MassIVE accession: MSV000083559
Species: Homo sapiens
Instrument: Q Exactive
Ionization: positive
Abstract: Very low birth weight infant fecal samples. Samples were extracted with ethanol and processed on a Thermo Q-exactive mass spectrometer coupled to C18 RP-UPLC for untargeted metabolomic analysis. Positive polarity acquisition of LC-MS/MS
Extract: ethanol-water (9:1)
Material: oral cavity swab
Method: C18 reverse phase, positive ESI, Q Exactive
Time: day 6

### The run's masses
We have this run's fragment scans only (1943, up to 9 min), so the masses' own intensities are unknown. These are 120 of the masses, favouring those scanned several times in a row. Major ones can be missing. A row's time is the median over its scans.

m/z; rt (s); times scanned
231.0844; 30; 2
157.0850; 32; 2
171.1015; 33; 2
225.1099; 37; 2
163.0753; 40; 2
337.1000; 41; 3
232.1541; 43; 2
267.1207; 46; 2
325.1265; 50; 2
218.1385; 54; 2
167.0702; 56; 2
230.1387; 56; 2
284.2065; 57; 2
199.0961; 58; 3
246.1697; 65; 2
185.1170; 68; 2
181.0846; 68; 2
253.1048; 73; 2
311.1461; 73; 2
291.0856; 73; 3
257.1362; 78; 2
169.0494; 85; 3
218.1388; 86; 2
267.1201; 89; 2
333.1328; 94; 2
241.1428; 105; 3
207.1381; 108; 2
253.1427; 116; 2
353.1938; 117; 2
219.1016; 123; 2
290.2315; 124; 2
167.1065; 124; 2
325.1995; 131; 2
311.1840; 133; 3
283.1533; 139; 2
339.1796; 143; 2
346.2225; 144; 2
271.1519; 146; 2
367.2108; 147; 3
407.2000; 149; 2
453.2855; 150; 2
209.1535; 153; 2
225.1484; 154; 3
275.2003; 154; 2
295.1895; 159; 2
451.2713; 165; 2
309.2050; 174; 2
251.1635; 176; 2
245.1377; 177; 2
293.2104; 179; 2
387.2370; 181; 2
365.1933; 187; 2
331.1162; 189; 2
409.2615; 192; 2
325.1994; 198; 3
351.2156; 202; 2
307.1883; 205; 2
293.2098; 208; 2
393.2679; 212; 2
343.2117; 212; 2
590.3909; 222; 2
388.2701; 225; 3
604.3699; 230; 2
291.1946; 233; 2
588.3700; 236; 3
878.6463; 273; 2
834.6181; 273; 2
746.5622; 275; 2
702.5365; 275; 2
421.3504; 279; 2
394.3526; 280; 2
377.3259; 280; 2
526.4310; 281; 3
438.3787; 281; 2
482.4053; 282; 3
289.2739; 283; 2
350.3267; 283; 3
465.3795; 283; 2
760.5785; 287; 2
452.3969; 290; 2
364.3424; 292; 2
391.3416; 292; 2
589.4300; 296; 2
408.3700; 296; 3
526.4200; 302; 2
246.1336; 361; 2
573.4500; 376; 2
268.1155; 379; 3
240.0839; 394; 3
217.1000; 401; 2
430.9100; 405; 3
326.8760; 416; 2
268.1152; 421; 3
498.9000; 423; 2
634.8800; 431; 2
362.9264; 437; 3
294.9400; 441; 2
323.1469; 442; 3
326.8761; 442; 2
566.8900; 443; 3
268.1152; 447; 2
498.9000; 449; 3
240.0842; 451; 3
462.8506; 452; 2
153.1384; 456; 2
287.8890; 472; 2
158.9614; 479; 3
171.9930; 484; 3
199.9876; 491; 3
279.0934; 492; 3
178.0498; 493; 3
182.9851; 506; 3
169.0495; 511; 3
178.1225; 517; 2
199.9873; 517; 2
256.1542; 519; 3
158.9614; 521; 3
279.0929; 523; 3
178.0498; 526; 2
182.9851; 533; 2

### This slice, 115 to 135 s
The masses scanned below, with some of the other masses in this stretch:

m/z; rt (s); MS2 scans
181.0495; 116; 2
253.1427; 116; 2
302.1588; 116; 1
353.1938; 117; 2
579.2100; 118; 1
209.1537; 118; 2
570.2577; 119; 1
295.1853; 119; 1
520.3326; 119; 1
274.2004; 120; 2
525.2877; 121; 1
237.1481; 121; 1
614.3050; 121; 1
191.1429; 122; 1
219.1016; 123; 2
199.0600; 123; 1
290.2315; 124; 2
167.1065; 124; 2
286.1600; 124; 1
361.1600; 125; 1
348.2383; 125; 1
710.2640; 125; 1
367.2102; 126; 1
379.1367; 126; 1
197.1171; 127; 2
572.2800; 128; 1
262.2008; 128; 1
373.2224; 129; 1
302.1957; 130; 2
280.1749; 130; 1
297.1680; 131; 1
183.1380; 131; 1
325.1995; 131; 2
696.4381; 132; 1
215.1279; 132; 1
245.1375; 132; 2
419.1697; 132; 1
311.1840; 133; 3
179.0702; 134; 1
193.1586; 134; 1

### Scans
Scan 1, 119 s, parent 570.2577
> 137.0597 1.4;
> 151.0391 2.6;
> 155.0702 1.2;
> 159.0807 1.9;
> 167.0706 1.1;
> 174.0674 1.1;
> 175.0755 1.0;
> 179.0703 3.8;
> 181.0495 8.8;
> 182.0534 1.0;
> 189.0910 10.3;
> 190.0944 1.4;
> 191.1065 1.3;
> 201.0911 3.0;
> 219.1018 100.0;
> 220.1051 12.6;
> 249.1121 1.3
Tentatively 5'-Methoxyisolariciresinol 3alpha-O-beta-glucopyranoside, COc1cc2c(cc1O)C(c1cc(OC)c(O)c(OC)c1)C(COC1OC(CO)C(O)C(O)C1O)C(CO)C2 or a related isomer (C27H36O12, [M+NH4]+). Estimated probability 0.53. Likely class: Lignan glycosides.
Chance of each structure for C27H36O12 [M+NH4]+:
5'-Methoxyisolariciresinol 3alpha-O-beta-glucopyranoside, COc1cc2c(cc1O)C(c1cc(OC)c(O)c(OC)c1)C(COC1OC(CO)C(O)C(O)C1O)C(CO)C2, p=18%
Lyoniside, COc1cc(C2c3c(cc(OC)c(O)c3OC)CC(CO)C2COC2OCC(O)C(O)C2O)cc(OC)c1O, p=13%
something else, p=69%
Fragment ions:
181.0495 = C9H9O4+
189.0910 = C12H13O2+
219.1018 = C13H15O3+

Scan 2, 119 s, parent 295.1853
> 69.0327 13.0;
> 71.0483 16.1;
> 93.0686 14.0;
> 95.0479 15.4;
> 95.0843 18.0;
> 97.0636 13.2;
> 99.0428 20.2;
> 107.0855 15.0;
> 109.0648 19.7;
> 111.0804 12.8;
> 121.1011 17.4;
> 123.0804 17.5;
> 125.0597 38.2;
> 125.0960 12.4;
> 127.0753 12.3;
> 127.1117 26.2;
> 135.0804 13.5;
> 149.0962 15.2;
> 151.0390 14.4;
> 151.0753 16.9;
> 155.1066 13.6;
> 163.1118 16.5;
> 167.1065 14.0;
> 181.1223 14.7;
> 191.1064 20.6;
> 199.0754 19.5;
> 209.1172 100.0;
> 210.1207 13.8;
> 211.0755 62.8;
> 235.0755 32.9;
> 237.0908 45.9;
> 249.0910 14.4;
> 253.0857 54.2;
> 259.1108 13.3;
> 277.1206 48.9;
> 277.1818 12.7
Ion formula probably C12H27N2O6+. Another ion of the same compound would help confirm this.

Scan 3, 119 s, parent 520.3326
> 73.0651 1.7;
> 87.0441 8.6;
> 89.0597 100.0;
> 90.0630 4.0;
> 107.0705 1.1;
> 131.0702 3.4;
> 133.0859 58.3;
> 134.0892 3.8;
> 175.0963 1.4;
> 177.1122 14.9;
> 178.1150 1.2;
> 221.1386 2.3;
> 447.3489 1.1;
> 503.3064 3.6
Putatively undecaethylene glycol (C22H46O12, [M+NH4]+): OCCOCCOCCOCCOCCOCCOCCOCCOCCOCCOCCO. Belongs to Organic oxygen compounds / Organooxygen compounds.
Fragment ions:
73.0651 = C4H9O+
87.0441 = C4H7O2+
89.0597 = C4H9O2+
131.0702 = C6H11O3+
133.0859 = C6H13O3+
175.0963 = C8H15O4+
177.1122 = C8H17O4+
221.1386 = C10H21O5+
503.3064 = C22H47O12+ (NH3 lost)

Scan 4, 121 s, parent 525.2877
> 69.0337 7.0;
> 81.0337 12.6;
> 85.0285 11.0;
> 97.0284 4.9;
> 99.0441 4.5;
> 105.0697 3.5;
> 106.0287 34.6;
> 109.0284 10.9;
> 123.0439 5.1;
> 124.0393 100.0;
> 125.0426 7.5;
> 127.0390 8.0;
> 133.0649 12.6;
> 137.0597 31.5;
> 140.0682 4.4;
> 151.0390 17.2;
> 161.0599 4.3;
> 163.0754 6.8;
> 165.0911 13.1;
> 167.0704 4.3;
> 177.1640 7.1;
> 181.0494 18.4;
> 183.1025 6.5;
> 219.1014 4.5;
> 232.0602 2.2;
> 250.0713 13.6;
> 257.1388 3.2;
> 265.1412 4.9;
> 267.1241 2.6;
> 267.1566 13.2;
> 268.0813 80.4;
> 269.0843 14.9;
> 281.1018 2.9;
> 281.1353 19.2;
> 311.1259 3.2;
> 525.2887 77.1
Comes out with scan 3, and together they fit one molecule, C22H46O12, as [M+NH4]+ there and [M+Na]+ here. Going by this scan only: Ion formula probably C24H45O12+. A better scan would help confirm this.

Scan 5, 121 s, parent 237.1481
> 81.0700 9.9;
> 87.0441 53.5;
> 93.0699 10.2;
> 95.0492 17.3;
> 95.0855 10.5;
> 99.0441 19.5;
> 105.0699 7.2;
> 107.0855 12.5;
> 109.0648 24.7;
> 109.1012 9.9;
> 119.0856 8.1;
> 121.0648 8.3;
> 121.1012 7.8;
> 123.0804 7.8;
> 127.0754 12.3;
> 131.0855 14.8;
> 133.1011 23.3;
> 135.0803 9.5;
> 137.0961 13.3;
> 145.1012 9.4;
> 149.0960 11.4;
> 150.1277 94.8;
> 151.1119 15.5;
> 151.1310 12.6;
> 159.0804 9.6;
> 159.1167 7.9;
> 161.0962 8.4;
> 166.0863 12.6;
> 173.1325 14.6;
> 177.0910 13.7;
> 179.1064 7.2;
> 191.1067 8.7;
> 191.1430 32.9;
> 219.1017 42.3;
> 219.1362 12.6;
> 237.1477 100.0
Ion C14H21O3+, likely [M+H]+ of C14H20O3; structure open. Estimated probability 0.78.
Fragment ions:
81.0700 = C6H9+ (C8H12O3 lost)
87.0441 = C4H7O2+ (C10H14O lost)
93.0699 = C7H9+ (C7H12O3 lost)
95.0492 = C6H7O+ (C8H14O2 lost)
95.0855 = C7H11+ (C7H10O3 lost)
99.0441 = C5H7O2+ (C9H14O lost)
105.0699 = C8H9+ (C6H12O3 lost)
107.0855 = C8H11+ (C6H10O3 lost)
109.0648 = C7H9O+ (C7H12O2 lost)
109.1012 = C8H13+ (C6H8O3 lost)
119.0856 = C9H11+ (C5H10O3 lost)
121.0648 = C8H9O+ (C6H12O2 lost)
127.0754 = C7H11O2+ (C7H10O lost)
131.0855 = C10H11+ (C4H10O3 lost)
133.1011 = C10H13+ (C4H8O3 lost)
137.0961 = C9H13O+ (C5H8O2 lost)
145.1012 = C11H13+ (C3H8O3 lost)
149.0960 = C10H13O+ (C4H8O2 lost)
151.1119 = C10H15O+ (C4H6O2 lost)
159.0804 = C11H11O+
159.1167 = C12H15+ (C2H6O3 lost)
161.0962 = C11H13O+ (C3H8O2 lost)
173.1325 = C13H17+ (CH2O2 + H2O lost)
177.0910 = C11H13O2+ (C3H8O lost)
179.1064 = C11H15O2+ (C3H6O lost)
191.1067 = C12H15O2+ (C2H6O lost)
191.1430 = C13H19O+ (CH2O2 lost)
237.1477 = C14H21O3+ precursor

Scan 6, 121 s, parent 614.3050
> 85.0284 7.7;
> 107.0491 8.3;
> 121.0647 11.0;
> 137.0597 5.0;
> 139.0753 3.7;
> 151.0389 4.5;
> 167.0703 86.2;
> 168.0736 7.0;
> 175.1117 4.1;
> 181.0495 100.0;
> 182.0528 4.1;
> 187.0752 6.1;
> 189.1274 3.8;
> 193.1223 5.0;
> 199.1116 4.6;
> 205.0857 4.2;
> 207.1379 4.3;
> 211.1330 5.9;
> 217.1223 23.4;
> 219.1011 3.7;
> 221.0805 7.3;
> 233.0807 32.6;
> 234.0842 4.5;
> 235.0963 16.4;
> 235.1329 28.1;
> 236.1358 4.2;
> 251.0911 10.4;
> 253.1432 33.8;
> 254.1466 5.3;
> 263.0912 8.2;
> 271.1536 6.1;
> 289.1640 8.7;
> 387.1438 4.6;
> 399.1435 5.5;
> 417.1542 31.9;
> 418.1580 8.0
Tentatively CC(CC=CCC(C)C(CC(=O)O)OC1OC(COC2OC(C)C(O)C(O)C2O)C(O)C(O)C1O)C(O)CC(=O)O or a related isomer (C26H44O15, [M+NH4]+). Estimated probability 0.51.
Chance of each structure for C26H44O15 [M+NH4]+:
CC(CC=CCC(C)C(CC(=O)O)OC1OC(COC2OC(C)C(O)C(O)C2O)C(O)C(O)C1O)C(O)CC(=O)O, p=12%
something else, p=88%
Fragment ions:
85.0284 = C4H5O2+
107.0491 = C7H7O+
121.0647 = C8H9O+
137.0597 = C8H9O2+
151.0389 = C8H7O3+
167.0703 = C9H11O3+
175.1117 = C12H15O+
181.0495 = C9H9O4+
187.0752 = C12H11O2+
193.1223 = C12H17O2+
199.1116 = C14H15O+
205.0857 = C12H13O3+
207.1379 = C13H19O2+
211.1330 = C12H19O3+
217.1223 = C14H17O2+
221.0805 = C12H13O4+
233.0807 = C13H13O4+
235.0963 = C13H15O4+
235.1329 = C14H19O3+
251.0911 = C13H15O5+
253.1432 = C14H21O4+
263.0912 = C14H15O5+
271.1536 = C14H23O5+
289.1640 = C14H25O6+

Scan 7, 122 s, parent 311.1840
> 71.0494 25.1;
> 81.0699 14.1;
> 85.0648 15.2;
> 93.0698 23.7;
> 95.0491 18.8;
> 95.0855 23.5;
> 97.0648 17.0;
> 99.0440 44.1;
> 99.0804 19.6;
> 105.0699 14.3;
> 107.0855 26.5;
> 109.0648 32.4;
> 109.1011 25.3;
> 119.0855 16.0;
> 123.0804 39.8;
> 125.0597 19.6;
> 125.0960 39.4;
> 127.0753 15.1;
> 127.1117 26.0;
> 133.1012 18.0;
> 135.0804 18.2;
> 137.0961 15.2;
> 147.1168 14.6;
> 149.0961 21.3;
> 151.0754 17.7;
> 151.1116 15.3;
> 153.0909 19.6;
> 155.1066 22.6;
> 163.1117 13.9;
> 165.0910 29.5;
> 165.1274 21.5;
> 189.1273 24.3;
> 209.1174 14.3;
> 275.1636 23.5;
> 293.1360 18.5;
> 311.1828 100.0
Losses from the precursor: 2 H2O to 275.1636, C6H10O4 to 165.1274. Ranked ion formulas (unconfirmed): C17H27O5+ 0.85. Assuming C17H27O5+: assigned product ions: 275.1636 C17H23O3+, 209.1174 C12H17O3+, 189.1273 C13H17O+, 165.1274 C11H17O+, 165.0910 C10H13O2+, 163.1117 C11H15O+, 155.1066 C9H15O2+, 153.0909 C9H13O2+, 151.1116 C10H15O+, 151.0754 C9H11O2+, 149.0961 C10H13O+, 147.1168 C11H15+, 137.0961 C9H13O+, 133.1012 C10H13+, 127.1117 C8H15O+, 127.0753 C7H11O2+, 125.0597 C7H9O2+, 119.0855 C9H11+, 109.1011 C8H13+, 109.0648 C7H9O+, 107.0855 C8H11+, 105.0699 C8H9+, 99.0804 C6H11O+, 99.0440 C5H7O2+, 97.0648 C6H9O+, 95.0855 C7H11+, 95.0491 C6H7O+, 93.0698 C7H9+, 85.0648 C5H9O+, 81.0699 C6H9+, 71.0494 C4H7O+. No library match. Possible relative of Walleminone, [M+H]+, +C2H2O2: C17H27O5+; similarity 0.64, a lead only.

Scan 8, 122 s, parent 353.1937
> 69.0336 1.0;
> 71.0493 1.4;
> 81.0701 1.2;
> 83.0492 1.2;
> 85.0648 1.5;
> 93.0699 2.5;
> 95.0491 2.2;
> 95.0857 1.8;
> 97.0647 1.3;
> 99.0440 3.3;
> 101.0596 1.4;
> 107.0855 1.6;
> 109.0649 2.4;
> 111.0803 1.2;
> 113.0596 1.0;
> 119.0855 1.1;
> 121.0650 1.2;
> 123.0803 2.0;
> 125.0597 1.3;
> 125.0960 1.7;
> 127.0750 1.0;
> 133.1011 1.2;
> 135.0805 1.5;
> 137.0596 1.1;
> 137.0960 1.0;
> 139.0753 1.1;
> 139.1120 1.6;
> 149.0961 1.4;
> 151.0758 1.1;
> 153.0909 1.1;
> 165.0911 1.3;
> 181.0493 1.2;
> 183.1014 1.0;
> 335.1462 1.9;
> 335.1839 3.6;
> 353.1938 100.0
Ion formula probably C17H30NaO6+. A better scan would help confirm this. Estimated probability 0.59.
Fragment ions:
69.0336 = C4H5O+
71.0493 = C4H7O+
81.0701 = C6H9+
83.0492 = C5H7O+
85.0648 = C5H9O+
93.0699 = C7H9+
95.0491 = C6H7O+
95.0857 = C7H11+
97.0647 = C6H9O+
99.0440 = C5H7O2+
101.0596 = C5H9O2+
107.0855 = C8H11+
109.0649 = C7H9O+
111.0803 = C7H11O+
113.0596 = C6H9O2+
119.0855 = C9H11+
121.0650 = C8H9O+
125.0597 = C7H9O2+
127.0750 = C7H11O2+
133.1011 = C10H13+
137.0596 = C8H9O2+
137.0960 = C9H13O+
139.0753 = C8H11O2+
139.1120 = C9H15O+
149.0961 = C10H13O+
151.0758 = C9H11O2+
153.0909 = C9H13O2+
165.0911 = C10H13O2+
181.0493 = C9H9O4+
183.1014 = C10H15O3+ (C7H15NaO3 lost)
335.1839 = C17H28NaO5+ (H2O lost)
353.1938 = C17H30NaO6+ precursor

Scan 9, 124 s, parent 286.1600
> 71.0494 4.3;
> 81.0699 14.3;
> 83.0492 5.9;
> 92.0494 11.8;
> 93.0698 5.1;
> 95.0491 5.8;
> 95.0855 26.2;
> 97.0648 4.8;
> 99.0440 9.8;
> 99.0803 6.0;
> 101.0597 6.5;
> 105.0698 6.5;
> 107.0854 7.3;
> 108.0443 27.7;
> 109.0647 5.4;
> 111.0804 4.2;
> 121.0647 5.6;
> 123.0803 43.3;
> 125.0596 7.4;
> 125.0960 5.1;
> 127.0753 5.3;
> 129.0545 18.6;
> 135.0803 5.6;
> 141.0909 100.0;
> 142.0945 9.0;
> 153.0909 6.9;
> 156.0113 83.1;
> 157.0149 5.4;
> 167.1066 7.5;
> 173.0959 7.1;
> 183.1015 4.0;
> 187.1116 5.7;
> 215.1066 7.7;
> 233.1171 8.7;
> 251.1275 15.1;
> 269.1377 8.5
Small ions: 107.0854 C8H11+, 105.0698 C8H9+, 95.0855 C7H11+, 93.0698 C7H9+, 92.0494 C6H6N+, 81.0699 C6H9+. Formula: undetermined. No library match.

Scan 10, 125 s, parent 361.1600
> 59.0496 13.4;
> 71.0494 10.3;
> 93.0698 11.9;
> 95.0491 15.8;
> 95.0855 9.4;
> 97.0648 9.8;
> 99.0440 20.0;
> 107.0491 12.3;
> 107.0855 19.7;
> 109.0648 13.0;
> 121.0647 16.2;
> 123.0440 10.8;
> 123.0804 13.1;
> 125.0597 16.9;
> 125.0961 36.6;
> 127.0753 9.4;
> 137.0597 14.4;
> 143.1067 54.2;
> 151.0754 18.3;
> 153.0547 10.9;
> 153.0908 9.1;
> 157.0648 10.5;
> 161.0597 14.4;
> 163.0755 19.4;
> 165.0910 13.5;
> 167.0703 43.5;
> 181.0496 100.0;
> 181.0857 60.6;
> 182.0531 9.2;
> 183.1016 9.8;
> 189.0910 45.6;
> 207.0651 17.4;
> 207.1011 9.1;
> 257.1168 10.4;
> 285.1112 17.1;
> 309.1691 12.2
The ion at 181.0857 would be the monomer if this is a proton-bound dimer. Small ions: 107.0855 C8H11+, 95.0855 C7H11+, 93.0698 C7H9+, 71.0494 C4H7O+, 59.0496 C3H7O+. Ranked ion formulas (unconfirmed): C15H25N2O8+ 0.29. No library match.

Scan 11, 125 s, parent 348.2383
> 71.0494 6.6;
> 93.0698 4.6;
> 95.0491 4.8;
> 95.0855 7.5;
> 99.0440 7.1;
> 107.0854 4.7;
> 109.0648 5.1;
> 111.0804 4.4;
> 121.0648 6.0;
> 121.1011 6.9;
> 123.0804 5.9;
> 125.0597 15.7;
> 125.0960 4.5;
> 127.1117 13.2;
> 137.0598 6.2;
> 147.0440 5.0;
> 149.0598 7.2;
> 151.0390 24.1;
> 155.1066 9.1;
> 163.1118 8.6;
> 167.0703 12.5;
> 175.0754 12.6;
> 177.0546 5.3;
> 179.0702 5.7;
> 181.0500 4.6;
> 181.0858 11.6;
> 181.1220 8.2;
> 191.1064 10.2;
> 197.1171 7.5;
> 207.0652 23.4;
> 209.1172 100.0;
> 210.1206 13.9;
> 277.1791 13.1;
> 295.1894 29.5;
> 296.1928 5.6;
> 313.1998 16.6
Ion C17H34NO6+, likely [M+NH4]+ of C17H30O6; structure open. Estimated probability 0.82.
Fragment ions:
71.0494 = C4H7O+
93.0698 = C7H9+
95.0491 = C6H7O+
95.0855 = C7H11+
99.0440 = C5H7O2+
107.0854 = C8H11+
109.0648 = C7H9O+
111.0804 = C7H11O+
121.0648 = C8H9O+
125.0597 = C7H9O2+
127.1117 = C8H15O+
137.0598 = C8H9O2+
147.0440 = C9H7O2+
149.0598 = C9H9O2+
151.0390 = C8H7O3+
155.1066 = C9H15O2+ (C8H19NO4 lost)
163.1118 = C11H15O+
167.0703 = C9H11O3+
175.0754 = C11H11O2+
177.0546 = C10H9O3+
179.0702 = C10H11O3+
181.0500 = C9H9O4+
181.0858 = C10H13O3+
181.1220 = C11H17O2+
191.1064 = C12H15O2+
277.1791 = C17H25O3+
295.1894 = C17H27O4+ (2 H2O + NH3 lost)
313.1998 = C17H29O5+ (H2O + NH3 lost)

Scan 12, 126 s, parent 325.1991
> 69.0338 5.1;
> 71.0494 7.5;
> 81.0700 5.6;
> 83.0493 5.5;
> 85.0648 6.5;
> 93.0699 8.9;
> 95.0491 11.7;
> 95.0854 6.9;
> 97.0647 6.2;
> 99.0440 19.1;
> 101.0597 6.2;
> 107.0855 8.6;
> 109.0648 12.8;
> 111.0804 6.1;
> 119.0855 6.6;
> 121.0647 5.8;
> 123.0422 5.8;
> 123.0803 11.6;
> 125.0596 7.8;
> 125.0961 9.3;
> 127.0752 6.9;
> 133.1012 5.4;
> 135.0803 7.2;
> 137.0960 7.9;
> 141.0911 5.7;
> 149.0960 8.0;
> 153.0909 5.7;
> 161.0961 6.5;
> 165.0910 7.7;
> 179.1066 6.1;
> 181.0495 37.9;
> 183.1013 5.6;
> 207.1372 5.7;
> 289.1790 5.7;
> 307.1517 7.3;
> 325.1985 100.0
Ion C18H29O5+, likely [M+H]+ of C18H28O5; structure open. A better scan would help confirm this. Estimated probability 0.76.
Fragment ions:
69.0338 = C4H5O+
71.0494 = C4H7O+
81.0700 = C6H9+
83.0493 = C5H7O+
85.0648 = C5H9O+
93.0699 = C7H9+
95.0491 = C6H7O+
95.0854 = C7H11+
97.0647 = C6H9O+
99.0440 = C5H7O2+
101.0597 = C5H9O2+
107.0855 = C8H11+
109.0648 = C7H9O+
111.0804 = C7H11O+
119.0855 = C9H11+
121.0647 = C8H9O+
125.0596 = C7H9O2+
127.0752 = C7H11O2+ (C11H18O3 lost)
133.1012 = C10H13+ (C8H16O5 lost)
137.0960 = C9H13O+ (C9H16O4 lost)
141.0911 = C8H13O2+ (C10H16O3 lost)
149.0960 = C10H13O+ (C8H16O4 lost)
153.0909 = C9H13O2+ (C9H16O3 lost)
161.0961 = C11H13O+ (C7H16O4 lost)
165.0910 = C10H13O2+ (C8H16O3 lost)
179.1066 = C11H15O2+ (C7H14O3 lost)
181.0495 = C9H9O4+ (C9H20O lost)
183.1013 = C10H15O3+ (C8H14O2 lost)
207.1372 = C13H19O2+ (C5H10O3 lost)
289.1790 = C18H25O3+ (2 H2O lost)
325.1985 = C18H29O5+ precursor

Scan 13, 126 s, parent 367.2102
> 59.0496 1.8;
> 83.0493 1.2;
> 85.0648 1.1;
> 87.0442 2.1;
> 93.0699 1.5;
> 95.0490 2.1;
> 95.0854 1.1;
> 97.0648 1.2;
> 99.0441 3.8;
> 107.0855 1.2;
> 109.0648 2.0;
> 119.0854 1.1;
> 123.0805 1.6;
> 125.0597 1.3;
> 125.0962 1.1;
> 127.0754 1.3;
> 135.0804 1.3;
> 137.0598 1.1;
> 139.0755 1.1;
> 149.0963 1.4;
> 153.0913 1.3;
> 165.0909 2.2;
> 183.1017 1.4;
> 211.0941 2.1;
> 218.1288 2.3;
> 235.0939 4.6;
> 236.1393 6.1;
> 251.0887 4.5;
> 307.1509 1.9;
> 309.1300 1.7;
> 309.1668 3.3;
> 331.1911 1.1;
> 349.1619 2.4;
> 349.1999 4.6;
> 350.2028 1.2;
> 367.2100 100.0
Ion C20H31O6+, likely [M+H]+ of C20H30O6; structure open. A better scan would help confirm this. Estimated probability 0.75.
Fragment ions:
59.0496 = C3H7O+
83.0493 = C5H7O+
85.0648 = C5H9O+
87.0442 = C4H7O2+
93.0699 = C7H9+
95.0490 = C6H7O+
95.0854 = C7H11+
97.0648 = C6H9O+
99.0441 = C5H7O2+
107.0855 = C8H11+
109.0648 = C7H9O+
119.0854 = C9H11+
125.0597 = C7H9O2+
127.0754 = C7H11O2+
137.0598 = C8H9O2+
139.0755 = C8H11O2+
149.0963 = C10H13O+
153.0913 = C9H13O2+
165.0909 = C10H13O2+
183.1017 = C10H15O3+ (C10H16O3 lost)
218.1288 = C14H18O2+•
236.1393 = C14H20O3+•
331.1911 = C20H27O4+ (2 H2O lost)
349.1999 = C20H29O5+ (H2O lost)
367.2100 = C20H31O6+ precursor

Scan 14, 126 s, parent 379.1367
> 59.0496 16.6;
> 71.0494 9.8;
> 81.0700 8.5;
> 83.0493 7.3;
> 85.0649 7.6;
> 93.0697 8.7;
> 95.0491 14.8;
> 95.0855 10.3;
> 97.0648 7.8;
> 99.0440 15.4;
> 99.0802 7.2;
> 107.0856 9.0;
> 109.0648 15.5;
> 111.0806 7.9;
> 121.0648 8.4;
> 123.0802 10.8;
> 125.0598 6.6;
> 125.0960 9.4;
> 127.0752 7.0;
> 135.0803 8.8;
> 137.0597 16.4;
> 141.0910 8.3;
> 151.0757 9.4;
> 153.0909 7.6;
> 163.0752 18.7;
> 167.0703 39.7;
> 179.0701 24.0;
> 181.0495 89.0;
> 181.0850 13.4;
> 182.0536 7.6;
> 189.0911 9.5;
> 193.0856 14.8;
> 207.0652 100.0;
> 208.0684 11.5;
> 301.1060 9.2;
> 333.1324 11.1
Ion formula probably C19H23O8+. Estimated probability 0.69.
Fragment ions:
59.0496 = C3H7O+
71.0494 = C4H7O+
81.0700 = C6H9+
83.0493 = C5H7O+
85.0649 = C5H9O+
93.0697 = C7H9+
95.0491 = C6H7O+
95.0855 = C7H11+
97.0648 = C6H9O+
99.0440 = C5H7O2+
99.0802 = C6H11O+
107.0856 = C8H11+
109.0648 = C7H9O+
111.0806 = C7H11O+
121.0648 = C8H9O+
125.0598 = C7H9O2+
127.0752 = C7H11O2+
137.0597 = C8H9O2+
141.0910 = C8H13O2+
151.0757 = C9H11O2+
153.0909 = C9H13O2+
163.0752 = C10H11O2+
167.0703 = C9H11O3+
179.0701 = C10H11O3+
181.0495 = C9H9O4+ (C10H14O4 lost)
181.0850 = C10H13O3+ (C9H10O5 lost)
189.0911 = C12H13O2+ (C7H10O6 lost)
193.0856 = C11H13O3+ (C8H10O5 lost)
207.0652 = C11H11O4+ (C8H12O4 lost)
301.1060 = C17H17O5+ (C2H6O3 lost)
333.1324 = C18H21O6+ (CH2O2 lost)

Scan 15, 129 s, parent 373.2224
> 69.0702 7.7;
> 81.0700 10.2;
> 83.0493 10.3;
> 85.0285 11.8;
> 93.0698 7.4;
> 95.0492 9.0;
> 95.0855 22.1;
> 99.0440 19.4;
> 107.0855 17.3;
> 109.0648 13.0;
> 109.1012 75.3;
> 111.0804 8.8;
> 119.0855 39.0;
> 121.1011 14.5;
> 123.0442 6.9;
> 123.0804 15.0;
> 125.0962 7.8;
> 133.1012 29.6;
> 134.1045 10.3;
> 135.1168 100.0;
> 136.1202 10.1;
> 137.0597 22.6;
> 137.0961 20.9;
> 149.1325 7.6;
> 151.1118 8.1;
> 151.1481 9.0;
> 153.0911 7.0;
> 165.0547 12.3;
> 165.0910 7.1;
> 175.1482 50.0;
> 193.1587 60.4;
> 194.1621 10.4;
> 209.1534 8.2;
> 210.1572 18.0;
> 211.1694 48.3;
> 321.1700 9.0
Ion C19H33O7+, likely [M+H]+ of C19H32O7; structure open. Estimated probability 0.95. Likely class: Fatty Acyls.
Chance of each structure for C19H32O7 [M+H]+:
CC1=CC(=O)CC(C)(C)C1CCC(C)OC1OC(CO)C(O)C(O)C1O, p=12%
something else, p=88%
Fragment ions:
69.0702 = C5H9+
81.0700 = C6H9+
83.0493 = C5H7O+
85.0285 = C4H5O2+
93.0698 = C7H9+
95.0492 = C6H7O+
95.0855 = C7H11+
99.0440 = C5H7O2+
107.0855 = C8H11+
109.0648 = C7H9O+
109.1012 = C8H13+
111.0804 = C7H11O+
119.0855 = C9H11+
123.0442 = C7H7O2+
133.1012 = C10H13+
135.1168 = C10H15+
137.0597 = C8H9O2+
137.0961 = C9H13O+
149.1325 = C11H17+
151.1118 = C10H15O+
151.1481 = C11H19+
153.0911 = C9H13O2+
165.0547 = C9H9O3+
165.0910 = C10H13O2+
175.1482 = C13H19+ (C6H14O7 lost)
193.1587 = C13H21O+ (C6H12O6 lost)
209.1534 = C13H21O2+ (C6H12O5 lost)
211.1694 = C13H23O2+ (C6H10O5 lost)
321.1700 = C18H25O5+

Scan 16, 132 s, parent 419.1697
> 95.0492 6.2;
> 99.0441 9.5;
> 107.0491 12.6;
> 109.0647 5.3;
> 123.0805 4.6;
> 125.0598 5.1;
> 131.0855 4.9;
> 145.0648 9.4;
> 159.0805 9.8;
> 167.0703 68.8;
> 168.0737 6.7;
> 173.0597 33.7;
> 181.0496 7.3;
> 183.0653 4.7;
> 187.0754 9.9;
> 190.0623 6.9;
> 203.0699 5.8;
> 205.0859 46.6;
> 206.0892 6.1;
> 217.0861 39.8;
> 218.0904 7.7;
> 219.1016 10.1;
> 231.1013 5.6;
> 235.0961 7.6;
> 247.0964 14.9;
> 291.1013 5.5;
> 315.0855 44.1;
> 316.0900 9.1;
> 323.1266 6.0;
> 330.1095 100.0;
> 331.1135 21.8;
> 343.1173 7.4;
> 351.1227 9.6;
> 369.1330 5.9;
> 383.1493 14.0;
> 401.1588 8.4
Tentatively syringaresinol, COc1cc(C2OCC3C(c4cc(OC)c(O)c(OC)c4)OCC23)cc(OC)c1O (C22H26O8, [M+H]+). Estimated probability 0.65.
Chance of each structure for C22H26O8 [M+H]+:
syringaresinol, COc1cc(C2OCC3C(c4cc(OC)c(O)c(OC)c4)OCC23)cc(OC)c1O, p=65%
something else, p=35%
Fragment ions:
95.0492 = C6H7O+
99.0441 = C5H7O2+
107.0491 = C7H7O+
109.0647 = C7H9O+
125.0598 = C7H9O2+
131.0855 = C10H11+
145.0648 = C10H9O+
159.0805 = C11H11O+
167.0703 = C9H11O3+
173.0597 = C11H9O2+
181.0496 = C9H9O4+
183.0653 = C9H11O4+
187.0754 = C12H11O2+
203.0699 = C12H11O3+
205.0859 = C12H13O3+
217.0861 = C13H13O3+
219.1016 = C13H15O3+
231.1013 = C14H15O3+ (C8H12O5 lost)
235.0961 = C13H15O4+ (C9H12O4 lost)
247.0964 = C14H15O4+ (C8H12O4 lost)
291.1013 = C19H15O3+
315.0855 = C17H15O6+ (C5H12O2 lost)
323.1266 = C20H19O4+
330.1095 = C18H18O6+•
343.1173 = C19H19O6+ (C3H8O2 lost)
351.1227 = C21H19O5+
369.1330 = C21H21O6+
383.1493 = C22H23O6+ (2 H2O lost)
401.1588 = C22H25O7+ (H2O lost)

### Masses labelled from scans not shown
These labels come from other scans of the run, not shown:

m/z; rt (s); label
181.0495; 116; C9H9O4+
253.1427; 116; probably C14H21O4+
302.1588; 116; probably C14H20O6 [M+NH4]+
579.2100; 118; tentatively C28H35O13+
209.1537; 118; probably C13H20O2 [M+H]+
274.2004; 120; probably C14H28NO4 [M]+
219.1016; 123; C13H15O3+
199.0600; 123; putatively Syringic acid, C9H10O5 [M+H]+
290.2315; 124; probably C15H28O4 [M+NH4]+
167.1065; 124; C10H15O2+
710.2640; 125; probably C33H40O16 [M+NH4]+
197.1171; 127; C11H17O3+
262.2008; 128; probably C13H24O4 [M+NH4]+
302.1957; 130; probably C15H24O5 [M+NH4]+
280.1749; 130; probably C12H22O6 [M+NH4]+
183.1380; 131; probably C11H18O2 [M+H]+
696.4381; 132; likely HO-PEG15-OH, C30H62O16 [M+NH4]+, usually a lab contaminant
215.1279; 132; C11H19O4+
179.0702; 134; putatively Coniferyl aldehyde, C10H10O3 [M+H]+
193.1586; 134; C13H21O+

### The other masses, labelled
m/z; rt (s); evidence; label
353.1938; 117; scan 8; tentatively C17H30NaO6+
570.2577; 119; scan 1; tentatively 5'-Methoxyisolariciresinol 3alpha-O-beta-glucopyranoside or an isomer, C27H36O12 [M+NH4]+
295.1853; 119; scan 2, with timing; tentatively C12H27N2O6+, though it may just be [M+Na]+ of the molecule that gives 290.2315 (C15H28O4)
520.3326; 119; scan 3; putatively undecaethylene glycol, C22H46O12 [M+NH4]+, usually a lab contaminant
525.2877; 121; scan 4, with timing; tentatively C24H45O12+, though it may just be [M+Na]+ of the molecule that gives 520.3326 (putatively undecaethylene glycol), usually a lab contaminant
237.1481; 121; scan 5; probably C14H20O3 [M+H]+
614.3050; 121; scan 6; tentatively CC(CC=CCC(C)C(CC(=O)O)OC1OC(COC2OC(C)C(O)C(O)C2O)C(O)C(O)C1O)C(O)CC(=O)O or an isomer, C26H44O15 [M+NH4]+
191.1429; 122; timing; probably [M+H-H2O]+ of the molecule that gives 209.1537 (C13H20O2)
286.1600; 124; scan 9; no label
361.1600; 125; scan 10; no label
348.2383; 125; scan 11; probably C17H30O6 [M+NH4]+
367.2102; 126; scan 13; probably C20H30O6 [M+H]+
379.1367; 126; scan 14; tentatively C19H23O8+
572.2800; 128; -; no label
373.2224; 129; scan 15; probably C19H32O7 [M+H]+
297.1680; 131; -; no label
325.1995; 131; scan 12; probably C18H28O5 [M+H]+
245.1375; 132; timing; probably [M+H-H2O]+ of the molecule that gives 280.1749 (C12H22O6)
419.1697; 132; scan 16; tentatively syringaresinol, C22H26O8 [M+H]+
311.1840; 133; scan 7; no label

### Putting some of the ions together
- At 118 s, 2 masses probably come from one molecule, C13H20O2: 209.1537 [M+H]+ and 191.1429 [M+H-H2O]+.
- At 130 s, 2 masses probably come from one molecule, C12H22O6: 280.1749 [M+NH4]+ and 245.1375 [M+H-H2O]+.